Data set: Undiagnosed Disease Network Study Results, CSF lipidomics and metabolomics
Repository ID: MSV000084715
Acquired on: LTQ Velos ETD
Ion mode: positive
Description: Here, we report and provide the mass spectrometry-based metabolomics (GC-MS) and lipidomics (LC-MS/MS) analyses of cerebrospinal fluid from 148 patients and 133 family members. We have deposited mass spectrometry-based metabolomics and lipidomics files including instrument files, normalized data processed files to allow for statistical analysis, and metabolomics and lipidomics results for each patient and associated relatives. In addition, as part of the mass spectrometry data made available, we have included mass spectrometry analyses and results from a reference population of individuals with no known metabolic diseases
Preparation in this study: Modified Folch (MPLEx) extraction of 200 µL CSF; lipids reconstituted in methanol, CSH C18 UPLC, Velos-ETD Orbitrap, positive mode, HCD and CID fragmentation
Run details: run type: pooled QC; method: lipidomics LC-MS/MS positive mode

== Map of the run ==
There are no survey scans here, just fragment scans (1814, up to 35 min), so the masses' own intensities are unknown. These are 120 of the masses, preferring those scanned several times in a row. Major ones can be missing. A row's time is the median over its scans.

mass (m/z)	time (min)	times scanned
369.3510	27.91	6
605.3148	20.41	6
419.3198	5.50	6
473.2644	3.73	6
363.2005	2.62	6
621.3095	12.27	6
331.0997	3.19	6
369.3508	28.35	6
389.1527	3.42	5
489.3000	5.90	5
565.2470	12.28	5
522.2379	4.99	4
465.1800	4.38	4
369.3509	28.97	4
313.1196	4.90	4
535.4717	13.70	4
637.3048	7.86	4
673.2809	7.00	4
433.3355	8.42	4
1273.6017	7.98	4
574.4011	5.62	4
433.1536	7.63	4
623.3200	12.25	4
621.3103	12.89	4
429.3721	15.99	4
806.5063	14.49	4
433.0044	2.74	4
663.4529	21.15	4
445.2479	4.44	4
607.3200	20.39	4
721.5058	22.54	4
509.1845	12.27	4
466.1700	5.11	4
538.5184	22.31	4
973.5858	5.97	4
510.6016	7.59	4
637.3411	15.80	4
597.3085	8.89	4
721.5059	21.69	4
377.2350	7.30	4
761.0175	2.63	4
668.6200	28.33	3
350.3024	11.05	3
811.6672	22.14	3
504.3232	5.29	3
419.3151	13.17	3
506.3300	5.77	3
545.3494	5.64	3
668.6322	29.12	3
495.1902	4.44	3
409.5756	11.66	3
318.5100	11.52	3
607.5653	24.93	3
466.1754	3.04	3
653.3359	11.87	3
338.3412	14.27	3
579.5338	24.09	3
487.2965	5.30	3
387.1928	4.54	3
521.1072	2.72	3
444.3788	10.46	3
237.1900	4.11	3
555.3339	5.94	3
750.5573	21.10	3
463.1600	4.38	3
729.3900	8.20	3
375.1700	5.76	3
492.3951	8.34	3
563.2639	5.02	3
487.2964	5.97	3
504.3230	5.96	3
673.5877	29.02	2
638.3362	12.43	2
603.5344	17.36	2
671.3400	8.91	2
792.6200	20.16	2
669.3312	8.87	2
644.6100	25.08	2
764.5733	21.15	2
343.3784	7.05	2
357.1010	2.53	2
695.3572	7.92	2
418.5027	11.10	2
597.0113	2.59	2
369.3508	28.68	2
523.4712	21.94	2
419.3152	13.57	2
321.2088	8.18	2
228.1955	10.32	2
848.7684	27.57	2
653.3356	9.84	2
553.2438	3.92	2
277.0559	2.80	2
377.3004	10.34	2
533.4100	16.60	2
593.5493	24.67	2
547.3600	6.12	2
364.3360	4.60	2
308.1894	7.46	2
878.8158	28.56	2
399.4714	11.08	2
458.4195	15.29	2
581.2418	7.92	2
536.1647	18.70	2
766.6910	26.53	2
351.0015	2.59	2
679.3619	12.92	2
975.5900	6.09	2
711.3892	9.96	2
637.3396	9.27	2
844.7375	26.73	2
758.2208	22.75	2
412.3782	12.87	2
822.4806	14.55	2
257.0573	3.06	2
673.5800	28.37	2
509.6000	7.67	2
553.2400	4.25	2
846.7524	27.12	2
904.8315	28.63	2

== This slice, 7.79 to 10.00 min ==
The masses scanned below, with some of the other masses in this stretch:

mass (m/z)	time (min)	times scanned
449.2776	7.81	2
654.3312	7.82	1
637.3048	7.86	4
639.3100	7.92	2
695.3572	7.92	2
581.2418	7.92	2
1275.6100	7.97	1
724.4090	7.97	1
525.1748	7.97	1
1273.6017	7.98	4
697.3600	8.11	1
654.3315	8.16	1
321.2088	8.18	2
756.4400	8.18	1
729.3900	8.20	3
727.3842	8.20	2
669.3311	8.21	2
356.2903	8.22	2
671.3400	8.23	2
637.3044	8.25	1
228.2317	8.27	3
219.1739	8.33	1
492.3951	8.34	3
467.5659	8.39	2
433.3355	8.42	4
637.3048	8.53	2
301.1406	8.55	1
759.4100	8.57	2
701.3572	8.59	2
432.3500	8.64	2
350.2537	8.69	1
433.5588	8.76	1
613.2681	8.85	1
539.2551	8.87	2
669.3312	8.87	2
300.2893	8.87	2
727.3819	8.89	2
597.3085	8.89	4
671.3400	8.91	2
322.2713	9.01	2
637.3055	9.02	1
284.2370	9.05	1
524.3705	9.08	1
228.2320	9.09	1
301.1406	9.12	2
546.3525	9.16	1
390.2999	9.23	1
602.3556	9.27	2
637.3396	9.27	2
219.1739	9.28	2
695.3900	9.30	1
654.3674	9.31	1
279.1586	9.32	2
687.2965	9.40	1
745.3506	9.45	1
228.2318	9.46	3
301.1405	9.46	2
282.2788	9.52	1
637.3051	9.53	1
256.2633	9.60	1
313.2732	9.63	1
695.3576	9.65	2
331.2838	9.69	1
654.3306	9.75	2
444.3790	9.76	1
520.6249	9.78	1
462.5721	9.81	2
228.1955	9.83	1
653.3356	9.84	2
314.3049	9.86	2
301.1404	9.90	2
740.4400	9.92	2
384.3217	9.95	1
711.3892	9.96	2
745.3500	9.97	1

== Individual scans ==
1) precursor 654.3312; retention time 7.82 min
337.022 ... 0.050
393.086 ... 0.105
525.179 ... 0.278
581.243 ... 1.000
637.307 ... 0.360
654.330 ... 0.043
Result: Tentative composition C33H54NO8P2+.
Annotated peaks:
654.330 = C33H54NO8P2+ precursor
637.307 = C33H51O8P2+ (NH3 lost)
581.243 = C29H43O8P2+ (C4H11N lost)
525.179 = C25H35O8P2+ (C8H19N lost)
393.086 = C15H23O8P2+
Possible structures for C33H50O8P2 [M+NH4]+ (probability):
CC(C)(C)c1ccc(OP2(=O)OCC3(CO2)COP(=O)(Oc2ccc(C(C)(C)C)cc2C(C)(C)C)OC3)c(C(C)(C)C)c1 (0.33)
something else (0.67)

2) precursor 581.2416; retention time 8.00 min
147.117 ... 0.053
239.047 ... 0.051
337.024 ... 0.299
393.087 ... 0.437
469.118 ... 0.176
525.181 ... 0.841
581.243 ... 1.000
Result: Losses from the precursor: C4H8 to 525.181. Small ions: 147.117 C11H15+. Candidate ion formulas, none certain: C29H43O8P2+, score 0.28. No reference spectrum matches.

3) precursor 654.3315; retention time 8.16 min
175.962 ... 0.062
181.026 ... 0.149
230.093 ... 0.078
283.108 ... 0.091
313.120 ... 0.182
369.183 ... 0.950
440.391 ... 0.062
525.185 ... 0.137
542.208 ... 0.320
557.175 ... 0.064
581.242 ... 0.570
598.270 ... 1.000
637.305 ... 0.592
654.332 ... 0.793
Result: Tentative composition C33H54NO8P2+. A better scan would help confirm this.
Annotated peaks:
654.332 = C33H54NO8P2+ precursor
637.305 = C33H51O8P2+ (NH3 lost)
598.270 = C29H46NO8P2+ (C4H8 lost)
581.242 = C29H43O8P2+ (C4H11N lost)
542.208 = C25H38NO8P2+ (C8H16 lost)
369.183 = C19H30O5P+
313.120 = C15H22O5P+
181.026 = C5H10O5P+

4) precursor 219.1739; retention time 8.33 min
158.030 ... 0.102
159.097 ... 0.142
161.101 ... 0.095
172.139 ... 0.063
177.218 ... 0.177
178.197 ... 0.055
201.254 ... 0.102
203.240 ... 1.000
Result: Tentative composition C15H23O+. Much of the strong signal is not assigned to this ion.

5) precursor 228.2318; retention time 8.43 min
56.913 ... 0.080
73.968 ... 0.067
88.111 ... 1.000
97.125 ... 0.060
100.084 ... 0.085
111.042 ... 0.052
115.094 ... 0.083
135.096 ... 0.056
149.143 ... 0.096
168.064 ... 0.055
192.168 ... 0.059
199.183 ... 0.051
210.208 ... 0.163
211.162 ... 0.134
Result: Ion C14H30NO+, likely [M+H]+ of C14H29NO; structure open. A better scan would help confirm this.
Annotated peaks:
88.111 = C5H14N+ (C9H16O lost)
Possible structures for C14H29NO [M+H]+ (probability):
Tetradecanamide, CCCCCCCCCCCCCC(N)=O (0.18)
4-(4-propylheptan-4-yl)morpholine, CCCC(CCC)(CCC)N1CCOCC1 (0.03)
something else (0.79)

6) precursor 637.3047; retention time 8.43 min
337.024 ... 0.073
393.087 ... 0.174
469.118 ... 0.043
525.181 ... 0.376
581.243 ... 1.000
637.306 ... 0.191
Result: Losses from the precursor: C4H8 to 581.243. Candidate ion formulas, none certain: C29H49O15+, score 0.75. The first would be C29H48O15 as [M+H]+. Assuming C29H49O15+: fragments: 581.243 C25H41O15+, 525.181 C21H33O15+, 469.118 C17H25O15+, 393.087 C11H21O15+. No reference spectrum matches.

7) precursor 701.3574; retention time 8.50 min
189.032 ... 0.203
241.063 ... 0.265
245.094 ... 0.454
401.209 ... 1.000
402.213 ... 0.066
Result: Tentative composition C35H59O10P2+.
Annotated peaks:
401.209 = C20H34O6P+
245.094 = C11H18O4P+
241.063 = C11H14O4P+
189.032 = C7H10O4P+

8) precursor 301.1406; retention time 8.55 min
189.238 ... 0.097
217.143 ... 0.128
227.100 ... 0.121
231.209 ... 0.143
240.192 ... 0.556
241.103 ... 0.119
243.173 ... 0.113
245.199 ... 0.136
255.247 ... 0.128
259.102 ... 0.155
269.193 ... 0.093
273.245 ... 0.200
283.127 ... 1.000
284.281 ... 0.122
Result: Tentative composition C16H22NaO4+. Another ion of the same compound would help confirm this.

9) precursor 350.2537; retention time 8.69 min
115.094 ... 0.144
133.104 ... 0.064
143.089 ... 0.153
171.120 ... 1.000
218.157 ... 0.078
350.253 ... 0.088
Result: Candidate ion formulas, none certain: C18H40NOS2+, score 0.13. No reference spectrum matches.

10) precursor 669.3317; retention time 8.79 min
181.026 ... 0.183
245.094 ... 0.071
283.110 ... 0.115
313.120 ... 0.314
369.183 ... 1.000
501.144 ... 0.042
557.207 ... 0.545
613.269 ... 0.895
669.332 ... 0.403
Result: Losses from the precursor: C4H8 to 613.269. Candidate ion formulas, none certain: C34H55O9P2+, score 0.08. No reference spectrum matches.

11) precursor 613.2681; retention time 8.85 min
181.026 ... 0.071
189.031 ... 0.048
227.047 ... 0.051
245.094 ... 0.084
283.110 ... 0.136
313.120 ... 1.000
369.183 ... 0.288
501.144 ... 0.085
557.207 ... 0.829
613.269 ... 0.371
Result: Losses from the precursor: C4H8 to 557.207. Candidate ion formulas, none certain: C30H47O9P2+, score 0.30. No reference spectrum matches.

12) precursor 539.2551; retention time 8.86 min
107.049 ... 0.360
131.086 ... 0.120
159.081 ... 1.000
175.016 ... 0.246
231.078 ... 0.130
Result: Candidate ion formulas, none certain: C31H40O6P+, score 0.53. The first would be C31H39O6P as [M+H]+. Assuming C31H40O6P+: assigned ions: 231.078 C10H16O4P+, 175.016 C6H8O4P+, 159.081 C11H11O+, 131.086 C10H11+, 107.049 C7H7O+. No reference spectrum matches.

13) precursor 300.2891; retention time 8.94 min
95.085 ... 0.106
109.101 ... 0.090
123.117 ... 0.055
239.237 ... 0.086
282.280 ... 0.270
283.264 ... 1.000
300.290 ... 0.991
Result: Likely Palmitoylethanolamide, CCCCCCCCCCCCCCCC(=O)NCCO or a close isomer (C18H37NO2, [M+H]+). Likely class: Organonitrogen compounds.
Annotated peaks:
300.290 = C18H38NO2+ precursor
283.264 = C18H35O2+ (NH3 lost)
282.280 = C18H36NO+ (H2O lost)
239.237 = C16H31O+ (C2H7NO lost)
123.117 = C9H15+
109.101 = C8H13+
95.085 = C7H11+

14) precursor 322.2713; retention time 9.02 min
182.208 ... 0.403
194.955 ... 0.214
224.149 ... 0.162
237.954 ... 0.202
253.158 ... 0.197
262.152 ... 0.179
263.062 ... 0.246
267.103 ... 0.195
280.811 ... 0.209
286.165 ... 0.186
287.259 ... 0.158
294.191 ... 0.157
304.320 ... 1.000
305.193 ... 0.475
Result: Tentative composition C18H37NNaO2+. Another ion of the same compound would help confirm this.

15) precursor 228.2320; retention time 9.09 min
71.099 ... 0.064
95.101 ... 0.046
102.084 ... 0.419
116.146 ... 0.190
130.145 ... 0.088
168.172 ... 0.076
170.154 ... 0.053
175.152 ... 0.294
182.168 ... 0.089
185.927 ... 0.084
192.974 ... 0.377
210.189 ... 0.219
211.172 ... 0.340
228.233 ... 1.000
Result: The ion is C14H30NO+. A better scan would help confirm this. Much of the strong signal is not assigned to this ion.

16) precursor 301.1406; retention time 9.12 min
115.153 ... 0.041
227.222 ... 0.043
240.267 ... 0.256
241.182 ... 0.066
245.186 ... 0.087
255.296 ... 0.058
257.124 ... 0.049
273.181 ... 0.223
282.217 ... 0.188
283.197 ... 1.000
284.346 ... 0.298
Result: The ion is C16H22NaO4+. Another ion of the same compound would help confirm this.

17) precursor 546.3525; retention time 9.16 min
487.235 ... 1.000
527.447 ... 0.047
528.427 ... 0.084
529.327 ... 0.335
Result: Tentative composition C26H54NNaO7P+. A better scan would help confirm this. Much of the strong signal is not assigned to this ion.

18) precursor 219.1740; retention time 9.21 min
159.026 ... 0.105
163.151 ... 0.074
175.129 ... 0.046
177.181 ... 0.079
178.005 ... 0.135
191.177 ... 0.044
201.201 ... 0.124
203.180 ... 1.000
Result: Tentative composition C15H23O+.

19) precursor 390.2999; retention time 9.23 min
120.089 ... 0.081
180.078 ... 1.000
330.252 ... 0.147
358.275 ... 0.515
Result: Tentative composition C24H40NO3+.
Annotated peaks:
358.275 = C23H36NO2+ (CH4O lost)
180.078 = C10H12O3+•

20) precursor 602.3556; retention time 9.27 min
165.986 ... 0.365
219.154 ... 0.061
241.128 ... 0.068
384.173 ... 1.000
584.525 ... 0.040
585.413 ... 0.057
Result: The ion is C34H49N3NaO5+. A better scan would help confirm this.

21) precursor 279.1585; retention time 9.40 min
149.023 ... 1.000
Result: Ion C16H23O4+, likely [M+H]+ of C16H22O4; structure open. Likely class: Benzene and substituted derivatives. A better scan would help confirm this.
Annotated peaks:
149.023 = C8H5O3+ (C8H18O lost)
Possible structures for C16H22O4 [M+H]+ (probability):
Dibutyl phthalate, CCCCOC(=O)c1ccccc1C(=O)OCCCC (0.31)
Octyl hydrogen phthalate, CCCCCCCCOC(=O)c1ccccc1C(=O)O (0.06)
Diisobutyl phthalate, CC(C)COC(=O)c1ccccc1C(=O)OCC(C)C (0.06)
something else (0.57)

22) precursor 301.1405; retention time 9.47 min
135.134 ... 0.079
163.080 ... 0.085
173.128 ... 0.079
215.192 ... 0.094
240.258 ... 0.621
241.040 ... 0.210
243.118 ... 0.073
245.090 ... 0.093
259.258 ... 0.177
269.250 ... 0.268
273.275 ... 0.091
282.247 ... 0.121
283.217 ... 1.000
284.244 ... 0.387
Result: The ion is C16H22NaO4+. Another ion of the same compound would help confirm this.

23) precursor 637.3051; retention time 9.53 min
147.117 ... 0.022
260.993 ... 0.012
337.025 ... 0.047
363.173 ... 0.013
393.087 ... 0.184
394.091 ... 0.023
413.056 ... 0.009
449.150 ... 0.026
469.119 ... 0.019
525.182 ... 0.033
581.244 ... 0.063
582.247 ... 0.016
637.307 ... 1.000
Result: Losses from the precursor: C4H8 to 581.244. Small ions: 147.117 C11H15+. No confident formula. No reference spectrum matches.

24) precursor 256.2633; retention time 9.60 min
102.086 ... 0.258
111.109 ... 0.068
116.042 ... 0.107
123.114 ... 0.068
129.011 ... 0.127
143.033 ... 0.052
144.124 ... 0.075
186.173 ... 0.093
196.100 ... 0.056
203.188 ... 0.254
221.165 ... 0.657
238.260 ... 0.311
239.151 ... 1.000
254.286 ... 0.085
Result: Tentative composition C16H34NO+. A better scan would help confirm this.

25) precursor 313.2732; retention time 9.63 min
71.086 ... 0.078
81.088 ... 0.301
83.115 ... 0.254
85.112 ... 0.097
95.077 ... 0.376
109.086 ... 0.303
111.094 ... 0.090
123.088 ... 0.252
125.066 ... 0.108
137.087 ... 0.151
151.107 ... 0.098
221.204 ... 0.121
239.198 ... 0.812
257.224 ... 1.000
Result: Tentative composition C19H37O3+. A better scan would help confirm this. Much of the strong signal is not assigned to this ion.

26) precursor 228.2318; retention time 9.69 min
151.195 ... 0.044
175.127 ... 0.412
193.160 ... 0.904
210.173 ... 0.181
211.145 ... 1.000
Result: The ion is C14H30NO+. A better scan would help confirm this. Much of the strong signal is not assigned to this ion.

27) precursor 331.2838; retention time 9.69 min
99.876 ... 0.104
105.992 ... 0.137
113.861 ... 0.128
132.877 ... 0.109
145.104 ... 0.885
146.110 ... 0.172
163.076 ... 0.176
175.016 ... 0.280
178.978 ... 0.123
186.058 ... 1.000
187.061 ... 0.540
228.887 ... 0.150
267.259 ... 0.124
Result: Tentative composition C19H39O4+. A better scan would help confirm this.

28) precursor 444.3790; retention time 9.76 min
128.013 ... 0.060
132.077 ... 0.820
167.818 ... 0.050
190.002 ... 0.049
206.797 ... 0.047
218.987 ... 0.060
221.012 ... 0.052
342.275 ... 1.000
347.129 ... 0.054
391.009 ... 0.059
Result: Tentative composition C24H50N3O4+. A better scan would help confirm this.
Annotated peaks:
342.275 = C18H36N3O3+ (C6H14O lost)
132.077 = C4H10N3O2+

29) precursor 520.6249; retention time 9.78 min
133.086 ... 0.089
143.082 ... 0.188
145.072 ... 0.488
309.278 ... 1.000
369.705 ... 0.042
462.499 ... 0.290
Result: Small ions: 143.082 C6H11N2O2+, 133.086 C6H13O3+. No confident formula. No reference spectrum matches.

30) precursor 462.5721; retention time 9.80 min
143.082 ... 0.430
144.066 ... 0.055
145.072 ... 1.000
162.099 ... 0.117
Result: Small ions: 144.066 C6H10NO3+, 143.082 C6H11N2O2+. No confident formula. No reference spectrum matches.

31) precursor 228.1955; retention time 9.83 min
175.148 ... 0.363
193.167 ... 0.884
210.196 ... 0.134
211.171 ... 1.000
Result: Tentative composition C13H26NO2+.

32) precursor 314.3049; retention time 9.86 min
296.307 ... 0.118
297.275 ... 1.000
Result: The ion is C19H40NO2+.

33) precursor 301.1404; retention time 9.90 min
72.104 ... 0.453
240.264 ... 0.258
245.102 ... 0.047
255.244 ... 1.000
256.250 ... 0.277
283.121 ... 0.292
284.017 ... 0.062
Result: Tentative composition C16H22NaO4+.

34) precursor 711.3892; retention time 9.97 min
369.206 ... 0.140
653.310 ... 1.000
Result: No confident formula. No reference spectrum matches.

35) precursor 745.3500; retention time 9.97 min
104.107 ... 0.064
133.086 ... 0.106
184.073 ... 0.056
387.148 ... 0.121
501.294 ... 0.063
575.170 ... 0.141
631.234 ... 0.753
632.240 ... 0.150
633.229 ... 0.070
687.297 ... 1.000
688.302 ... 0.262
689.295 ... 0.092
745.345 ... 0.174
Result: Small ions: 133.086 C6H13O3+, 104.107 C5H14NO+. No confident formula. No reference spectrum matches.

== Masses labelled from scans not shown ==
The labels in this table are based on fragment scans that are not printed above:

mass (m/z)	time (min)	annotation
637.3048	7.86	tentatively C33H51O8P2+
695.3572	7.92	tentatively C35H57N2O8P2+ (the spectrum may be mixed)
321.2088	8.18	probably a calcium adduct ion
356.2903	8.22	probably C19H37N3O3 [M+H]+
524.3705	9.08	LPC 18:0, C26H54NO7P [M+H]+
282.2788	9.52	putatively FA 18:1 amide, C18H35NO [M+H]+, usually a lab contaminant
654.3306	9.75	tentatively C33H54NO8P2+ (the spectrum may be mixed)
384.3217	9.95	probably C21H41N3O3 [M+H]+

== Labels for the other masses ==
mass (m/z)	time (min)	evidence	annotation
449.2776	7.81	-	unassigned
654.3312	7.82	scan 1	tentatively C33H54NO8P2+
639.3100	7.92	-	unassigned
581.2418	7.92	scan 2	unassigned
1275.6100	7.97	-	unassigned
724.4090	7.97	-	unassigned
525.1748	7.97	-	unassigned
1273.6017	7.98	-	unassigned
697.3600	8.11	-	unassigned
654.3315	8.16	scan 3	tentatively C33H54NO8P2+
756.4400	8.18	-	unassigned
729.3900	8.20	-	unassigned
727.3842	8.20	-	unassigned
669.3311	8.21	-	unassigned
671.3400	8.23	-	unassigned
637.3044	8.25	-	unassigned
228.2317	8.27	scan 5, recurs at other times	probably C14H29NO [M+H]+ (perhaps background, or a peak's tail)
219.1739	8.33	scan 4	tentatively C15H23O+ (the spectrum may be mixed)
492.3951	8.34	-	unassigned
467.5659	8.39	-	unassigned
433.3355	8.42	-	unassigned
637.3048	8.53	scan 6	unassigned
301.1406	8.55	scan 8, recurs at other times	tentatively C16H22NaO4+ (perhaps background, or a peak's tail)
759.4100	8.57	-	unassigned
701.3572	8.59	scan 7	tentatively C35H59O10P2+
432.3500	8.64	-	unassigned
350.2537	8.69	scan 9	unassigned
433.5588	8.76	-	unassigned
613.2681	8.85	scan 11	unassigned
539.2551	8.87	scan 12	unassigned
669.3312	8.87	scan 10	unassigned
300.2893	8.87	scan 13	likely Palmitoylethanolamide or an isomer, C18H37NO2 [M+H]+
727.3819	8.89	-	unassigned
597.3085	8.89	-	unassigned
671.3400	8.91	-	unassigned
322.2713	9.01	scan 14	tentatively C18H37NNaO2+
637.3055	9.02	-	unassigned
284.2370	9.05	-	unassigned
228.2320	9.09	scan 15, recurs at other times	probably C14H30NO+ (the spectrum may be mixed) (perhaps background, or a peak's tail)
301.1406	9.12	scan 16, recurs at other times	probably C16H22NaO4+ (perhaps background, or a peak's tail)
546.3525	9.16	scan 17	tentatively C26H54NNaO7P+ (the spectrum may be mixed)
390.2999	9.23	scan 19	tentatively C24H40NO3+
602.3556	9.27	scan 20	probably C34H49N3NaO5+
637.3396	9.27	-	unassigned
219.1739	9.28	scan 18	tentatively C15H23O+
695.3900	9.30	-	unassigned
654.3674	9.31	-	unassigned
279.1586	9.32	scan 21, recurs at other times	probably C16H22O4 [M+H]+ (perhaps background, or a peak's tail)
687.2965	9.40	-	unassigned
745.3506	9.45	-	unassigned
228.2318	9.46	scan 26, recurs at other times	probably C14H30NO+ (the spectrum may be mixed) (perhaps background, or a peak's tail)
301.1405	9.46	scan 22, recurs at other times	probably C16H22NaO4+ (perhaps background, or a peak's tail)
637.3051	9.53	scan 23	unassigned
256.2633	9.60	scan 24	tentatively C16H34NO+
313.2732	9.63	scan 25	tentatively C19H37O3+ (the spectrum may be mixed)
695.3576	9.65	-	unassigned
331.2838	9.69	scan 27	tentatively C19H39O4+
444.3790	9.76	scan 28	tentatively C24H50N3O4+
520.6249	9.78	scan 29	unassigned
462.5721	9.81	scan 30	unassigned
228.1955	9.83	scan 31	tentatively C13H26NO2+
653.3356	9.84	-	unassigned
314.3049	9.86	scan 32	probably C19H40NO2+
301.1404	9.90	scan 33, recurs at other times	tentatively C16H22NaO4+ (perhaps background, or a peak's tail)
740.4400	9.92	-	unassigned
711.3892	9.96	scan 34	unassigned
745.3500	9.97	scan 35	unassigned